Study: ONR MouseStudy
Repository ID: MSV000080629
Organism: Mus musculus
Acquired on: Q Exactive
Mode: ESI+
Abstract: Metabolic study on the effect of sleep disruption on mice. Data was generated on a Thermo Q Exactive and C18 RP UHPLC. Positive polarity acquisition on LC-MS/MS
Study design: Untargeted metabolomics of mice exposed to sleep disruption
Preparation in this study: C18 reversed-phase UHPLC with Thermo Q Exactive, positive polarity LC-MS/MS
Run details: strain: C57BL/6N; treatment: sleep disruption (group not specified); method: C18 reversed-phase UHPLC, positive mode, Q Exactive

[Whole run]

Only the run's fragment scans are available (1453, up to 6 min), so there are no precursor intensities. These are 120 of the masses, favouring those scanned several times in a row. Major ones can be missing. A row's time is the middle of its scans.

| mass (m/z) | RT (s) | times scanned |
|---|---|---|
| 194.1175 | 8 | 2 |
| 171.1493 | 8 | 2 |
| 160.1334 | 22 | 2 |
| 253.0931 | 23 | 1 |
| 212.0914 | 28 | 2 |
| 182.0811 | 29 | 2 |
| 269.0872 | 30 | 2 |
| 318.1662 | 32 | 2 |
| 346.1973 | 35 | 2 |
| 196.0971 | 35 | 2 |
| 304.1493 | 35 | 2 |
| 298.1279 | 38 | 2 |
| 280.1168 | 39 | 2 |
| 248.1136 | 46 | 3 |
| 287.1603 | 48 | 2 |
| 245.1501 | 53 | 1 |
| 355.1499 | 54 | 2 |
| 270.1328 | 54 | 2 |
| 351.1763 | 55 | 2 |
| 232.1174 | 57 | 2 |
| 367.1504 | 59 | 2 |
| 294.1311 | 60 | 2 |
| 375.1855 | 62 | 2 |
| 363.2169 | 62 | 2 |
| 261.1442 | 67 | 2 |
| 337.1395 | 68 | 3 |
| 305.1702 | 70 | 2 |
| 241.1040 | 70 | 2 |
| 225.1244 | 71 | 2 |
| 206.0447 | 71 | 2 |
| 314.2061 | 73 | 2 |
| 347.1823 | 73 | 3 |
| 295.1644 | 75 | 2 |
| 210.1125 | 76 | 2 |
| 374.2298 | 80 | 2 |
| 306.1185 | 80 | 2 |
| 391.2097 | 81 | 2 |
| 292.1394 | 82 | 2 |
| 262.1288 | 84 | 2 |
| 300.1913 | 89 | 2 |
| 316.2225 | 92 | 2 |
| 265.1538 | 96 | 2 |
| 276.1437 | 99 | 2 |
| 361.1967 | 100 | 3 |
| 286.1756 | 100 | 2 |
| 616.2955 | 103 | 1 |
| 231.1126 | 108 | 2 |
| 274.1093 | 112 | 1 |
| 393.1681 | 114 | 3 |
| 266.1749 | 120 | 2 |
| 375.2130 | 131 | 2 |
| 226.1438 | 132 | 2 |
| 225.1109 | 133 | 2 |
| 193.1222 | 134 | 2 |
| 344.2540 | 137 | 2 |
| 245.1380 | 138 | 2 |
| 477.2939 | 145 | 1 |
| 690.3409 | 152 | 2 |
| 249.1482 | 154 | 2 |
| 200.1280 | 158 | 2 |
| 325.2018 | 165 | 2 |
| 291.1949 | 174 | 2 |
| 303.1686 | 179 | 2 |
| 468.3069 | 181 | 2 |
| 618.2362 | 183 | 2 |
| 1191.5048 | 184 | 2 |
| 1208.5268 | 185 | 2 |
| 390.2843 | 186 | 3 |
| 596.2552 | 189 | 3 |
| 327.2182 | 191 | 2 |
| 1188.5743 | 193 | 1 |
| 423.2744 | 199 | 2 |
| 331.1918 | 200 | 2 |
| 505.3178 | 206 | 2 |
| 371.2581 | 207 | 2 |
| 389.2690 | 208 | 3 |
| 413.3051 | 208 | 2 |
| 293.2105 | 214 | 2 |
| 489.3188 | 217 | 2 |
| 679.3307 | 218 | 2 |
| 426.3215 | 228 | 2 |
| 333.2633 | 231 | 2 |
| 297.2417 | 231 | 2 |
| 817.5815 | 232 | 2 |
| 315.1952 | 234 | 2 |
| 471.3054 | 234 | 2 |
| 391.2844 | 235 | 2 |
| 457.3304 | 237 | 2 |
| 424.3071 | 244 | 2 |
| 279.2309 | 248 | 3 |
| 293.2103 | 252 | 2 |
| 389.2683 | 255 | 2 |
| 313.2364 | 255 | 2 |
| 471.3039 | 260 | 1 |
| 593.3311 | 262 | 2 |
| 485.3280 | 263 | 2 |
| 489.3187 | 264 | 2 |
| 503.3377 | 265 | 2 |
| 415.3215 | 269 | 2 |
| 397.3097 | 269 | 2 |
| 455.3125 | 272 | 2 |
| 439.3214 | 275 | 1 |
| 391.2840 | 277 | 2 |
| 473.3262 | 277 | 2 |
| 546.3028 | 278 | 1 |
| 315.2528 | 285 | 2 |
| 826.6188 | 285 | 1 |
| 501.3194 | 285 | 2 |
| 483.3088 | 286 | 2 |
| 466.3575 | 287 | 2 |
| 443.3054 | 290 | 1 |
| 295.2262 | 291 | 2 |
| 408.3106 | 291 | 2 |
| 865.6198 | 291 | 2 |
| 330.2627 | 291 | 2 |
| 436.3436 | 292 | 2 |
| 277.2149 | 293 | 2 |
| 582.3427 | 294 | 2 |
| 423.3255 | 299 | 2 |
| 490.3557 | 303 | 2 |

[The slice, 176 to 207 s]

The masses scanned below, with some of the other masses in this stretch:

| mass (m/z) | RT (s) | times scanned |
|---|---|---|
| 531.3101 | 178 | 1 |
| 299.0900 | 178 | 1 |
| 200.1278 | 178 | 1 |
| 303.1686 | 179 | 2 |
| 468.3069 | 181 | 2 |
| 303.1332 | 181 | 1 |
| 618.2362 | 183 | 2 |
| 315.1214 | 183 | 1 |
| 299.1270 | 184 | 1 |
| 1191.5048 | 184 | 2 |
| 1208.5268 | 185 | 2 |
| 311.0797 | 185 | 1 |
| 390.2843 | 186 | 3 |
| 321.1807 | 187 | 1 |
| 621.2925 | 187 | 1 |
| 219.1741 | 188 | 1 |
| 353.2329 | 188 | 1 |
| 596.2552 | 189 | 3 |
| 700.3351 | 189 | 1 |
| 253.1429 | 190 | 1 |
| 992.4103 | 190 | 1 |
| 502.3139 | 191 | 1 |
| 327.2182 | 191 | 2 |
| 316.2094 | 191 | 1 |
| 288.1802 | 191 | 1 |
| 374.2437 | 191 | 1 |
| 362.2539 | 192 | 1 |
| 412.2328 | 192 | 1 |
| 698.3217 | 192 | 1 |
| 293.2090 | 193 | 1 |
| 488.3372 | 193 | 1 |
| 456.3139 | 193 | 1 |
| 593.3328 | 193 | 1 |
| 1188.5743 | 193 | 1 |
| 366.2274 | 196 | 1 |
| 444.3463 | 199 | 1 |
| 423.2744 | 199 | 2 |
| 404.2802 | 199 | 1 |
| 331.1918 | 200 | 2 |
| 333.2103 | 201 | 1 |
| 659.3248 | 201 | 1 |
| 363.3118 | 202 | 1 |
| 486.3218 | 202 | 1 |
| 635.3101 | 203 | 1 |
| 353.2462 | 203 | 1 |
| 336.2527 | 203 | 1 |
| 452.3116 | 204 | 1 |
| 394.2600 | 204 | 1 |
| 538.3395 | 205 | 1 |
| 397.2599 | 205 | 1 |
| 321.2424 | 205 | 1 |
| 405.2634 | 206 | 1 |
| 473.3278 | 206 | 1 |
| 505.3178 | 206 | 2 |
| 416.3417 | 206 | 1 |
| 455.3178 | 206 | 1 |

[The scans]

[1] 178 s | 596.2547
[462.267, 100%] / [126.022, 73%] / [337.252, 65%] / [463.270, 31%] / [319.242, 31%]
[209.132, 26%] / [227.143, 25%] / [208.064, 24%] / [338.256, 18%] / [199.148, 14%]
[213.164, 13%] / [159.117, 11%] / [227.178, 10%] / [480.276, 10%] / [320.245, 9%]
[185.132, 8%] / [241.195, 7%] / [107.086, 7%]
[M+H]+ of C26H45NO10S2; a weak lead is 3-Sulfocholyltaurine, CC(CCC(=O)NCCS(=O)(=O)O)C1CCC2C3C(O)CC4CC(OS(=O)(=O)O)CCC4(C)C3CC(O)C12C or something close to it.
Peak formulas, by exact mass: 462.267 C22H40NO9+ (C4H6OS2 lost); 337.252 C24H33O+; 319.242 C24H31+; 241.195 C18H25+; 227.178 C17H23+; 227.143 C16H19O+; 213.164 C16H21+; 209.132 C16H17+; 208.064 C7H14NO4S+; 199.148 C15H19+; 185.132 C14H17+; 159.117 C12H15+; 126.022 C2H8NO3S+; 107.086 C8H11+
Ranked candidates for C26H45NO10S2 [M+H]+: 3-Sulfocholyltaurine, CC(CCC(=O)NCCS(=O)(=O)O)C1CCC2C3C(O)CC4CC(OS(=O)(=O)O)CCC4(C)C3CC(O)C12C 0.40; CC(CCC(=O)NCCS(=O)(=O)O)C1CCC2C3C(OS(=O)(=O)O)CC4CC(O)CCC4(C)C3CC(O)C12C 0.13; CC(CCC(=O)NCCS(=O)(=O)O)C1CCC2C3C(OS(=O)(=O)O)C(O)C4CC(O)CCC4(C)C3CCC12C 0.06; none of these 0.41

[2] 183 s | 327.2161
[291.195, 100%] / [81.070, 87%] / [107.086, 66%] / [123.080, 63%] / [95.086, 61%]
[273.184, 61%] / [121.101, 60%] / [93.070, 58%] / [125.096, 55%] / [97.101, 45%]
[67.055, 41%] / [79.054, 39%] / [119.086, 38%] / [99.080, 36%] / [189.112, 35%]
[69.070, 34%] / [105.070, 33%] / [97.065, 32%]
The ion is C18H31O5+.
Peak formulas, by exact mass: 291.195 C18H27O3+ (2 H2O lost); 273.184 C18H25O2+ (3 H2O lost); 189.112 C9H17O4+ (C9H14O lost); 125.096 C8H13O+; 123.080 C8H11O+; 119.086 C9H11+; 107.086 C8H11+; 105.070 C8H9+; 99.080 C6H11O+; 97.101 C7H13+; 97.065 C6H9O+; 95.086 C7H11+; 93.070 C7H9+; 81.070 C6H9+; 79.054 C6H7+; 69.070 C5H9+; 67.055 C5H7+

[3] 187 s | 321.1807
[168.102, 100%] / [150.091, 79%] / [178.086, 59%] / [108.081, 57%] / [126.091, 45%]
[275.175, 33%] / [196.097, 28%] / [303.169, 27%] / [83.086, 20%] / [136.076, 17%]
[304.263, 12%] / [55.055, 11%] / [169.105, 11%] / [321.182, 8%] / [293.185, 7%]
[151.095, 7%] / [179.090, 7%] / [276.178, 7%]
Ion C17H25N2O4+, likely [M+H]+ of C17H24N2O4; structure open.
Peak formulas, by exact mass: 321.182 precursor; 303.169 C17H23N2O3+ (H2O lost); 293.185 C16H25N2O3+ (CO lost); 275.175 C16H23N2O2+ (CH2O2 lost); 196.097 C10H14NO3+ (C7H11NO lost); 178.086 C10H12NO2+ (C7H13NO2 lost); 168.102 C9H14NO2+ (C8H11NO2 lost); 150.091 C9H12NO+ (C8H13NO3 lost); 136.076 C8H10NO+ (C9H15NO3 lost); 126.091 C7H12NO+ (C10H13NO3 lost); 108.081 C7H10N+; 83.086 C6H11+; 55.055 C4H7+

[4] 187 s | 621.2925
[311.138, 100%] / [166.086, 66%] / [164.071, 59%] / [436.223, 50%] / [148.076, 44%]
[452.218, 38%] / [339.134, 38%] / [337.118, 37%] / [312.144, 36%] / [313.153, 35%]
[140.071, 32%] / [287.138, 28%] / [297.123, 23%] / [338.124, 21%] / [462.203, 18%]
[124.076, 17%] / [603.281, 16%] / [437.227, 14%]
Ion C33H41N4O8+, likely [M+H]+ of C33H40N4O8; structure open.
Peak formulas, by exact mass: 603.281 C33H39N4O7+ (H2O lost); 462.203 C26H28N3O5+ (C7H13NO3 lost); 452.218 C25H30N3O5+ (C8H11NO3 lost); 436.223 C25H30N3O4+ (C8H11NO4 lost); 339.134 C19H19N2O4+; 338.124 C16H20NO7+; 337.118 C19H17N2O4+; 313.153 C18H21N2O3+; 311.138 C18H19N2O3+; 297.123 C17H17N2O3+; 287.138 C16H19N2O3+; 166.086 C9H12NO2+; 164.071 C9H10NO2+; 148.076 C9H10NO+; 140.071 C7H10NO2+; 124.076 C7H10NO+

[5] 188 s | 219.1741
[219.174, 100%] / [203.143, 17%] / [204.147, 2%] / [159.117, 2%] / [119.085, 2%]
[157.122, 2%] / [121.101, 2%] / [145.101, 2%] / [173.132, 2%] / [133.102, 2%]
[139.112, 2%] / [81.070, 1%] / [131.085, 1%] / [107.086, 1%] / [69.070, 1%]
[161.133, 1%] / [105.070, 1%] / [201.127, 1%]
The ion is C15H23O+.
Peak formulas, by exact mass: 219.174 precursor; 203.143 C14H19O+ (CH4 lost); 173.132 C13H17+ (C2H6O lost); 161.133 C12H17+ (C3H6O lost); 159.117 C12H15+ (C3H8O lost); 145.101 C11H13+ (C4H10O lost); 139.112 C9H15O+ (C6H8 lost); 131.085 C10H11+ (C5H12O lost); 119.085 C9H11+ (C6H12O lost); 107.086 C8H11+ (C7H12O lost); 105.070 C8H9+ (C7H14O lost); 81.070 C6H9+ (C9H14O lost); 69.070 C5H9+ (C10H14O lost)

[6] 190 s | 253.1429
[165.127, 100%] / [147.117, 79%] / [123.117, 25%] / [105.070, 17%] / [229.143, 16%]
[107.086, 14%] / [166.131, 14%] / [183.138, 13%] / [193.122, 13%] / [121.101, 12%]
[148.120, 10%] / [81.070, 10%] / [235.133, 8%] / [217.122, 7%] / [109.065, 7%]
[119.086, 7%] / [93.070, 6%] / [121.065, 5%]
The ion is C14H21O4+.
Peak formulas, by exact mass: 235.133 C14H19O3+ (H2O lost); 217.122 C14H17O2+ (2 H2O lost); 193.122 C12H17O2+ (C2H4O2 lost); 183.138 C11H19O2+ (C3H2O2 lost); 165.127 C11H17O+ (C3H4O3 lost); 123.117 C9H15+ (C5H6O4 lost); 121.065 C8H9O+ (C6H12O3 lost); 119.086 C9H11+ (C5H10O4 lost); 109.065 C7H9O+ (C7H12O3 lost); 107.086 C8H11+ (C6H10O4 lost); 105.070 C8H9+ (C6H12O4 lost); 93.070 C7H9+ (C7H12O4 lost); 81.070 C6H9+ (C8H12O4 lost)

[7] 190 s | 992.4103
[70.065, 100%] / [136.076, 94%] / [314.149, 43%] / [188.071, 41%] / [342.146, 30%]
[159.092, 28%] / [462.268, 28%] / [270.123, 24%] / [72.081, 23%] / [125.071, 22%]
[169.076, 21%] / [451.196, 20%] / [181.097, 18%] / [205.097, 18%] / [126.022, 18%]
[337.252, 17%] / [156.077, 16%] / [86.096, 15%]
[M+H]+ of C50H57N9O13: Legumenin, CC(C)C1NC(=O)C2NC(=O)C(Cc3ccc(O)cc3)NC(=O)C3CCCN3C(=O)C3CC(Oc4ccc(cc4)CC(NC1=O)C(=O)NC(C(C)O)C(=O)NC(C(=O)O)Cc1cn2c2ccccc12)C(=O)N3, or an isomer much like it.
Peak formulas, by exact mass: 337.252 C24H33O+; 270.123 C15H16N3O2+; 205.097 C11H13N2O2+; 188.071 C11H10NO2+; 181.097 C9H13N2O2+; 169.076 C11H9N2+; 159.092 C10H11N2+; 156.077 C6H10N3O2+; 136.076 C8H10NO+; 125.071 C6H9N2O+; 86.096 C5H12N+; 72.081 C4H10N+; 70.065 C4H8N+
Ranked candidates for C50H57N9O13 [M+H]+: Legumenin, CC(C)C1NC(=O)C2NC(=O)C(Cc3ccc(O)cc3)NC(=O)C3CCCN3C(=O)C3CC(Oc4ccc(cc4)CC(NC1=O)C(=O)NC(C(C)O)C(=O)NC(C(=O)O)Cc1cn2c2ccccc12)C(=O)N3 0.39; none of these 0.61

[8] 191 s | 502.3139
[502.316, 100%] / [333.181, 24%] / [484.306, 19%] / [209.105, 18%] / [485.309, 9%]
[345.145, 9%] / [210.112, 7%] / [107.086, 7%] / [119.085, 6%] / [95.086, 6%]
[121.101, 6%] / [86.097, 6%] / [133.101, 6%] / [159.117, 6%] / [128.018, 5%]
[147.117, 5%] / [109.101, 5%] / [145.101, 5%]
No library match. No confident formula. Losses from the precursor: H2O to 484.306. By mass alone: 159.117 C12H15+, 145.101 C11H13+, 119.085 C9H11+, 109.101 C8H13+, 107.086 C8H11+, 95.086 C7H11+, 86.097 C5H12N+. Commonly read as 86.097 (leucine or isoleucine immonium), though other structures fit.

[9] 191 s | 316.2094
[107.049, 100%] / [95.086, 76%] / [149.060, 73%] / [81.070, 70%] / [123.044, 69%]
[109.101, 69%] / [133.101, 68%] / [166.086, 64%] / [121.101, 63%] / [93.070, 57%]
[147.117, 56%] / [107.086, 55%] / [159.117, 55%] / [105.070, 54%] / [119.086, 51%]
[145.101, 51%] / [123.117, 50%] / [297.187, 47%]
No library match. Ranked ion formulas (unconfirmed): C16H30NO5+, score 0.18. By mass alone: 159.117 C12H15+, 145.101 C11H13+, 123.117 C9H15+, 119.086 C9H11+, 109.101 C8H13+, 107.086 C8H11+, 105.070 C8H9+, 95.086 C7H11+, 93.070 C7H9+, 81.070 C6H9+.

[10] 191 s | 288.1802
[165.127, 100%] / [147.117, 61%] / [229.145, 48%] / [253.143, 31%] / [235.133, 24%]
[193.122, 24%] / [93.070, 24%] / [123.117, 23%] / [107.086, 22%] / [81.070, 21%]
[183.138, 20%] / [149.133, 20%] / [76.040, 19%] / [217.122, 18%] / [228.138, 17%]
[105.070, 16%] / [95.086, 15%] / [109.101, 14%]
Ion C14H26NO5+, likely [M+NH4]+ of C14H22O5; structure open.
Peak formulas, by exact mass: 253.143 C14H21O4+ (H2O + NH3 lost); 235.133 C14H19O3+ (2 H2O + NH3 lost); 217.122 C14H17O2+; 193.122 C12H17O2+; 183.138 C11H19O2+ (C3H7NO3 lost); 165.127 C11H17O+ (C3H9NO4 lost); 149.133 C11H17+ (C3H9NO5 lost); 123.117 C9H15+ (C5H11NO5 lost); 109.101 C8H13+ (C6H13NO5 lost); 107.086 C8H11+ (C6H15NO5 lost); 105.070 C8H9+; 95.086 C7H11+ (C7H15NO5 lost); 93.070 C7H9+ (C7H17NO5 lost); 81.070 C6H9+

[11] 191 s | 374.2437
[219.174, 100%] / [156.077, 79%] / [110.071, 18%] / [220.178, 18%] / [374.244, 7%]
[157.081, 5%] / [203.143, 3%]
Ion C21H32N3O3+, likely [M+H]+ of C21H31N3O3; structure open. Class: Carboxylic acids and derivatives.
Peak formulas, by exact mass: 374.244 precursor; 219.174 C15H23O+ (C6H9N3O2 lost); 156.077 C6H10N3O2+; 110.071 C5H8N3+
Ranked candidates for C21H31N3O3 [M+H]+: CC(C)(C)c1cc(CNC(Cc2cnc[nH]2)C(=O)O)cc(C(C)(C)C)c1O (in silico) 0.20; none of these 0.80

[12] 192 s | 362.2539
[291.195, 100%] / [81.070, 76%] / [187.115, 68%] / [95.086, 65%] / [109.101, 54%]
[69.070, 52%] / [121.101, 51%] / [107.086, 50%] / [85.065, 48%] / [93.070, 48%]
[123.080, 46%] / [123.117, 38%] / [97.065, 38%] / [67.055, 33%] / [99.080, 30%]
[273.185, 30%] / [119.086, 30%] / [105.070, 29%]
The ion is C18H36NO6+.
Peak formulas, by exact mass: 291.195 C18H27O3+; 273.185 C18H25O2+; 123.117 C9H15+; 123.080 C8H11O+; 119.086 C9H11+; 109.101 C8H13+; 107.086 C8H11+; 105.070 C8H9+; 99.080 C6H11O+; 97.065 C6H9O+; 95.086 C7H11+; 93.070 C7H9+; 85.065 C5H9O+; 81.070 C6H9+; 69.070 C5H9+; 67.055 C5H7+

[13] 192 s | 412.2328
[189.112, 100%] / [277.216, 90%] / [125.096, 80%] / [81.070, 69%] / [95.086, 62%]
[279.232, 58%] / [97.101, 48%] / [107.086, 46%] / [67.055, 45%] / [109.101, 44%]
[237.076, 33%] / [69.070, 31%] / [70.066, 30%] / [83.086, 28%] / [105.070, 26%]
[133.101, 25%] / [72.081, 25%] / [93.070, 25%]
The ion is C18H38NO7S+.
Peak formulas, by exact mass: 189.112 C9H17O4+; 125.096 C8H13O+; 109.101 C8H13+; 107.086 C8H11+; 105.070 C8H9+; 97.101 C7H13+; 95.086 C7H11+; 93.070 C7H9+; 83.086 C6H11+; 81.070 C6H9+; 69.070 C5H9+; 67.055 C5H7+

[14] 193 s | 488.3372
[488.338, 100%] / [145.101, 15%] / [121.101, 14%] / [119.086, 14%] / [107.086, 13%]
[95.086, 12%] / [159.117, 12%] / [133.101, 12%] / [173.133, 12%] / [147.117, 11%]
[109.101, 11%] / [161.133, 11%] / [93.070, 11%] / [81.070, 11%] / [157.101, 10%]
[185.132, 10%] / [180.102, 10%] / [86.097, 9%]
Tentative composition C29H46NO5+.
Peak formulas, by exact mass: 488.338 precursor; 185.132 C14H17+; 180.102 C10H14NO2+; 173.133 C13H17+; 161.133 C12H17+; 159.117 C12H15+; 157.101 C12H13+; 145.101 C11H13+; 119.086 C9H11+; 109.101 C8H13+; 107.086 C8H11+; 95.086 C7H11+; 93.070 C7H9+; 86.097 C5H12N+; 81.070 C6H9+

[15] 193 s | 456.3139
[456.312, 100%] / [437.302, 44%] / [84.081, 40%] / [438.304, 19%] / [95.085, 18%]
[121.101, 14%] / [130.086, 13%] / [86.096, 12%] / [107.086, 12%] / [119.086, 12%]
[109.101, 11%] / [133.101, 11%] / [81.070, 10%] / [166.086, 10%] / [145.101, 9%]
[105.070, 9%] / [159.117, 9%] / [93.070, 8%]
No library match. No confident formula. By mass alone: 159.117 C12H15+, 145.101 C11H13+, 119.086 C9H11+, 109.101 C8H13+, 107.086 C8H11+, 105.070 C8H9+, 95.085 C7H11+, 93.070 C7H9+, 86.096 C5H12N+, 84.081 C5H10N+, 81.070 C6H9+. Commonly read as 86.096 (leucine or isoleucine immonium), 84.081 (lysine or pipecolate immonium), though other structures fit.

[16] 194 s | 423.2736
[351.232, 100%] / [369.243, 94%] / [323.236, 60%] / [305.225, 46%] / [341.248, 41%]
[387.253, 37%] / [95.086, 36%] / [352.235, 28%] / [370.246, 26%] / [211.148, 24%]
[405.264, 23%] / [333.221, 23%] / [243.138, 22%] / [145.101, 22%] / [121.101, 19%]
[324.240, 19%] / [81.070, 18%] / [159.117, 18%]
Ion C24H39O6+, likely [M+H]+ of C24H38O6; structure open.
Peak formulas, by exact mass: 405.264 C24H37O5+ (H2O lost); 387.253 C24H35O4+ (2 H2O lost); 369.243 C24H33O3+ (3 H2O lost); 351.232 C24H31O2+; 341.248 C23H33O2+; 333.221 C24H29O+; 323.236 C23H31O+; 305.225 C23H29+; 211.148 C16H19+; 159.117 C12H15+; 145.101 C11H13+; 95.086 C7H11+; 81.070 C6H9+
Ranked candidates for C24H38O6 [M+H]+: CC(CCC(=O)O)C1CCC2C3C(=O)C(O)C4CC(O)CCC4(C)C3CC(O)C12C 0.09; CC(CCC(=O)O)C1CCC2C3C(O)CC4CC(O)CCC4(C)C3C(=O)C(O)C12C 0.08; none of these 0.83

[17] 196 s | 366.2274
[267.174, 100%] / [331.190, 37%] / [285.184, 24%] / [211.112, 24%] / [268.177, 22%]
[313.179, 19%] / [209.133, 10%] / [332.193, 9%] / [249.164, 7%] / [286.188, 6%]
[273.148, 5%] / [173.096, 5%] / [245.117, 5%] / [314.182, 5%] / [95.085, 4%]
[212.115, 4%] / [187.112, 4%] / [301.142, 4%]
Ion C20H32NO5+, likely [M+NH4]+ of C20H28O5; structure open.
Peak formulas, by exact mass: 331.190 C20H27O4+ (H2O + NH3 lost); 313.179 C20H25O3+ (2 H2O + NH3 lost); 285.184 C19H25O2+; 273.148 C17H21O3+; 267.174 C19H23O+; 249.164 C19H21+; 173.096 C12H13O+ (C8H19NO4 lost); 95.085 C7H11+

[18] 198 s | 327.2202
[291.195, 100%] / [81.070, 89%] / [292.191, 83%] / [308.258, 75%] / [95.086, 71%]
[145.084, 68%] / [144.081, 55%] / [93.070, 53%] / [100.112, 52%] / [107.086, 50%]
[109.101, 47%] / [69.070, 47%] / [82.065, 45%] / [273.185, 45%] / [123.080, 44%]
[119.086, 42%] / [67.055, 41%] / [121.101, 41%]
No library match. No confident formula. By mass alone: 144.081 C10H10N+, 119.086 C9H11+, 109.101 C8H13+, 107.086 C8H11+, 100.112 C6H14N+, 95.086 C7H11+, 93.070 C7H9+, 82.065 C5H8N+, 81.070 C6H9+, 69.070 C5H9+, 67.055 C5H7+.

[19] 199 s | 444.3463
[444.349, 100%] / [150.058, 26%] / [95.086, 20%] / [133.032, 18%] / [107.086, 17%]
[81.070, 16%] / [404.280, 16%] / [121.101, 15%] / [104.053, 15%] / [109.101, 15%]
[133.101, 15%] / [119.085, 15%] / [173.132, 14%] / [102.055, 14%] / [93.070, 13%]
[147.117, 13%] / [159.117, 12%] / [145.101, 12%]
Tentative composition C28H46NO3+.
Peak formulas, by exact mass: 444.349 precursor; 173.132 C13H17+; 159.117 C12H15+; 145.101 C11H13+; 119.085 C9H11+; 109.101 C8H13+; 107.086 C8H11+; 102.055 C4H8NO2+; 95.086 C7H11+; 93.070 C7H9+; 81.070 C6H9+

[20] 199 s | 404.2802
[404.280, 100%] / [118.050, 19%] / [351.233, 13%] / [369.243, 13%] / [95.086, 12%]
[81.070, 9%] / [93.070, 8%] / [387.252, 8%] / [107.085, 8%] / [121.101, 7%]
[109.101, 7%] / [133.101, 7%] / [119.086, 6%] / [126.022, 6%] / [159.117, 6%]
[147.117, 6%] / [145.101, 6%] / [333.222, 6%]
Formula only (level 4): ion C24H38NO4+; adduct uncertain.
Peak formulas, by exact mass: 404.280 precursor; 387.252 C24H35O4+ (NH3 lost); 369.243 C24H33O3+ (H2O + NH3 lost); 351.233 C24H31O2+ (2 H2O + NH3 lost); 333.222 C24H29O+; 159.117 C12H15+; 145.101 C11H13+; 119.086 C9H11+; 109.101 C8H13+; 107.085 C8H11+; 95.086 C7H11+; 93.070 C7H9+; 81.070 C6H9+

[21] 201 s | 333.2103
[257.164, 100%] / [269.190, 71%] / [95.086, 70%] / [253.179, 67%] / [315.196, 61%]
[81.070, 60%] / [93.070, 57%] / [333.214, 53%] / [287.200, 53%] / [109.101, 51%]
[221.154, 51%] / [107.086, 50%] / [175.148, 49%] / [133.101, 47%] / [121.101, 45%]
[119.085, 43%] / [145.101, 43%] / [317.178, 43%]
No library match. No confident formula. By mass alone: 145.101 C11H13+, 119.085 C9H11+, 109.101 C8H13+, 107.086 C8H11+, 95.086 C7H11+, 93.070 C7H9+, 81.070 C6H9+.

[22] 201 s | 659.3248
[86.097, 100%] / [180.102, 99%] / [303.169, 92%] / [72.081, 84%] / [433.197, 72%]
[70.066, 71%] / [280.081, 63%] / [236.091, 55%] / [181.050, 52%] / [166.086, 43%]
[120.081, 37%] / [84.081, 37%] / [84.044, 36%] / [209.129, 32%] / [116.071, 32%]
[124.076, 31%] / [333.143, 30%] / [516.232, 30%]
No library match. No confident formula. By mass alone: 120.081 C8H10N+, 116.071 C5H10NO2+, 86.097 C5H12N+, 84.081 C5H10N+, 84.044 C4H6NO+, 72.081 C4H10N+, 70.066 C4H8N+. Commonly read as 120.081 (phenylalanine immonium), 86.097 (leucine or isoleucine immonium), 84.081 (lysine or pipecolate immonium), though other structures fit.

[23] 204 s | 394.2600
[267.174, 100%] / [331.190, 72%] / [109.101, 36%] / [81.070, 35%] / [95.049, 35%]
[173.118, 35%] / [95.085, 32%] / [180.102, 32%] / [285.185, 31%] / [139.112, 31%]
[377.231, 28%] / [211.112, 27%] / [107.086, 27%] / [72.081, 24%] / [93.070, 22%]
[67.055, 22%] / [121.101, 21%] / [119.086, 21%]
Tentative composition C22H36NO5+.
Peak formulas, by exact mass: 377.231 C22H33O5+ (NH3 lost); 331.190 C20H27O4+; 285.185 C19H25O2+; 267.174 C19H23O+; 211.112 C15H15O+; 180.102 C10H14NO2+; 173.118 C9H17O3+; 139.112 C9H15O+; 119.086 C9H11+; 109.101 C8H13+; 107.086 C8H11+; 95.085 C7H11+; 95.049 C6H7O+; 93.070 C7H9+; 81.070 C6H9+; 67.055 C5H7+

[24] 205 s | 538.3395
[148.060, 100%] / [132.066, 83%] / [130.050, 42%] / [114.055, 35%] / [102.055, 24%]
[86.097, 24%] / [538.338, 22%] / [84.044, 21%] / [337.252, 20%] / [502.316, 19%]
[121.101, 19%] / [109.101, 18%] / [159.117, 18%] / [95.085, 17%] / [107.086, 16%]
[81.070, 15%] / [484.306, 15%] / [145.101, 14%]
Ion C29H48NO8+, likely [M+H]+ of C29H47NO8; structure open. This scan alone may not settle the call.
Peak formulas, by exact mass: 538.338 precursor; 502.316 C29H44NO6+ (2 H2O lost); 484.306 C29H42NO5+ (3 H2O lost); 159.117 C12H15+; 148.060 C5H10NO4+; 145.101 C11H13+; 132.066 C5H10NO3+; 130.050 C5H8NO3+; 114.055 C5H8NO2+; 109.101 C8H13+; 107.086 C8H11+; 102.055 C4H8NO2+; 95.085 C7H11+; 86.097 C5H12N+; 84.044 C4H6NO+; 81.070 C6H9+

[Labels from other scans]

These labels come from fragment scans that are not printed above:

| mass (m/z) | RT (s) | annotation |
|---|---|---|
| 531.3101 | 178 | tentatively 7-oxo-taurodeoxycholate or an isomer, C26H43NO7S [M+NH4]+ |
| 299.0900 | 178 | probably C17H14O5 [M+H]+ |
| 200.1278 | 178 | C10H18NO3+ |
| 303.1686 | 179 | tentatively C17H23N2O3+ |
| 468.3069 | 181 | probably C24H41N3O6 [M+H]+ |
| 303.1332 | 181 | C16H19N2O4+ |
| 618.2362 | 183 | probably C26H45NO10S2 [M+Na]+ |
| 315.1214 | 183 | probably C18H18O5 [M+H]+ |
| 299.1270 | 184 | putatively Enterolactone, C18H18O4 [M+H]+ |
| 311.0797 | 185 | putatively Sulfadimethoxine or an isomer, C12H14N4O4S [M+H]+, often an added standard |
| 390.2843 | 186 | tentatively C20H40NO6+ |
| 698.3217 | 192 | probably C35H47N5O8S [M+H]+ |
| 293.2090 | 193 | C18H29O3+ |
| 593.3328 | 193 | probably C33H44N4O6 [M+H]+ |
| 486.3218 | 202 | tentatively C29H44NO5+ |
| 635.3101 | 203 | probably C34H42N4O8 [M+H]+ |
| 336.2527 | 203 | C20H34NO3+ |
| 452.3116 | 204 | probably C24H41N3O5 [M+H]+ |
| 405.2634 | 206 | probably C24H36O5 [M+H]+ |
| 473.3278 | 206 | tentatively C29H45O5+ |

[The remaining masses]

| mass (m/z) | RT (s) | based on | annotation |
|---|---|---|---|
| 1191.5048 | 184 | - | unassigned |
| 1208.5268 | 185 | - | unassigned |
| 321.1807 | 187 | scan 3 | probably C17H24N2O4 [M+H]+ |
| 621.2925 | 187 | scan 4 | probably C33H40N4O8 [M+H]+ |
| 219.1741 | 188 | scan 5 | C15H23O+ |
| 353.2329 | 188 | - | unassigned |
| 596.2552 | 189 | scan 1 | tentatively 3-Sulfocholyltaurine or an isomer, C26H45NO10S2 [M+H]+ |
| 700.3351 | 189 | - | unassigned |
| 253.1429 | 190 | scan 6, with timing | probably [M+H-H2O]+ of the molecule that gives 288.1802 (C14H22O5) |
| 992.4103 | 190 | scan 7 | Legumenin or an isomer, C50H57N9O13 [M+H]+ |
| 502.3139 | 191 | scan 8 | unassigned |
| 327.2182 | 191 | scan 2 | C18H31O5+ |
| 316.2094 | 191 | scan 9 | unassigned |
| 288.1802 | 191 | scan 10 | probably C14H22O5 [M+NH4]+ |
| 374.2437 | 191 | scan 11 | probably C21H31N3O3 [M+H]+ |
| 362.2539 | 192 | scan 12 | C18H36NO6+ |
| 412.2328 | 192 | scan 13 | C18H38NO7S+ |
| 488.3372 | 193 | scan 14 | tentatively C29H46NO5+ |
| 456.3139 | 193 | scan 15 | unassigned |
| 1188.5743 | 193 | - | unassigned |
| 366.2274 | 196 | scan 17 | probably C20H28O5 [M+NH4]+ |
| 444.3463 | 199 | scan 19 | tentatively C28H46NO3+ |
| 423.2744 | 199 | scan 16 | probably C24H38O6 [M+H]+ |
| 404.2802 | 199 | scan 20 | C24H38NO4+ |
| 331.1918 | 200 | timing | probably [M+H-H2O]+ of the molecule that gives 366.2274 (C20H28O5) |
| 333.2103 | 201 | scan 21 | unassigned |
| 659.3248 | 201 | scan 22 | unassigned |
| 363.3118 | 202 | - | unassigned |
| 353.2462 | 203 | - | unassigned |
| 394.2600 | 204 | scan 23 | tentatively C22H36NO5+ |
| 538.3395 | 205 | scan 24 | probably C29H47NO8 [M+H]+ |
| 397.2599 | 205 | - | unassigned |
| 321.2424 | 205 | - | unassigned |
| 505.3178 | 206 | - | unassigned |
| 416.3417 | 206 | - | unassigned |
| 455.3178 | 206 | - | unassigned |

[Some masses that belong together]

- At 191 s, 2 masses probably come from one molecule, C14H22O5: 288.1802 [M+NH4]+ and 253.1429 [M+H-H2O]+.
- At 196 s, 2 masses probably come from one molecule, C20H28O5: 366.2274 [M+NH4]+ and 331.1918 [M+H-H2O]+.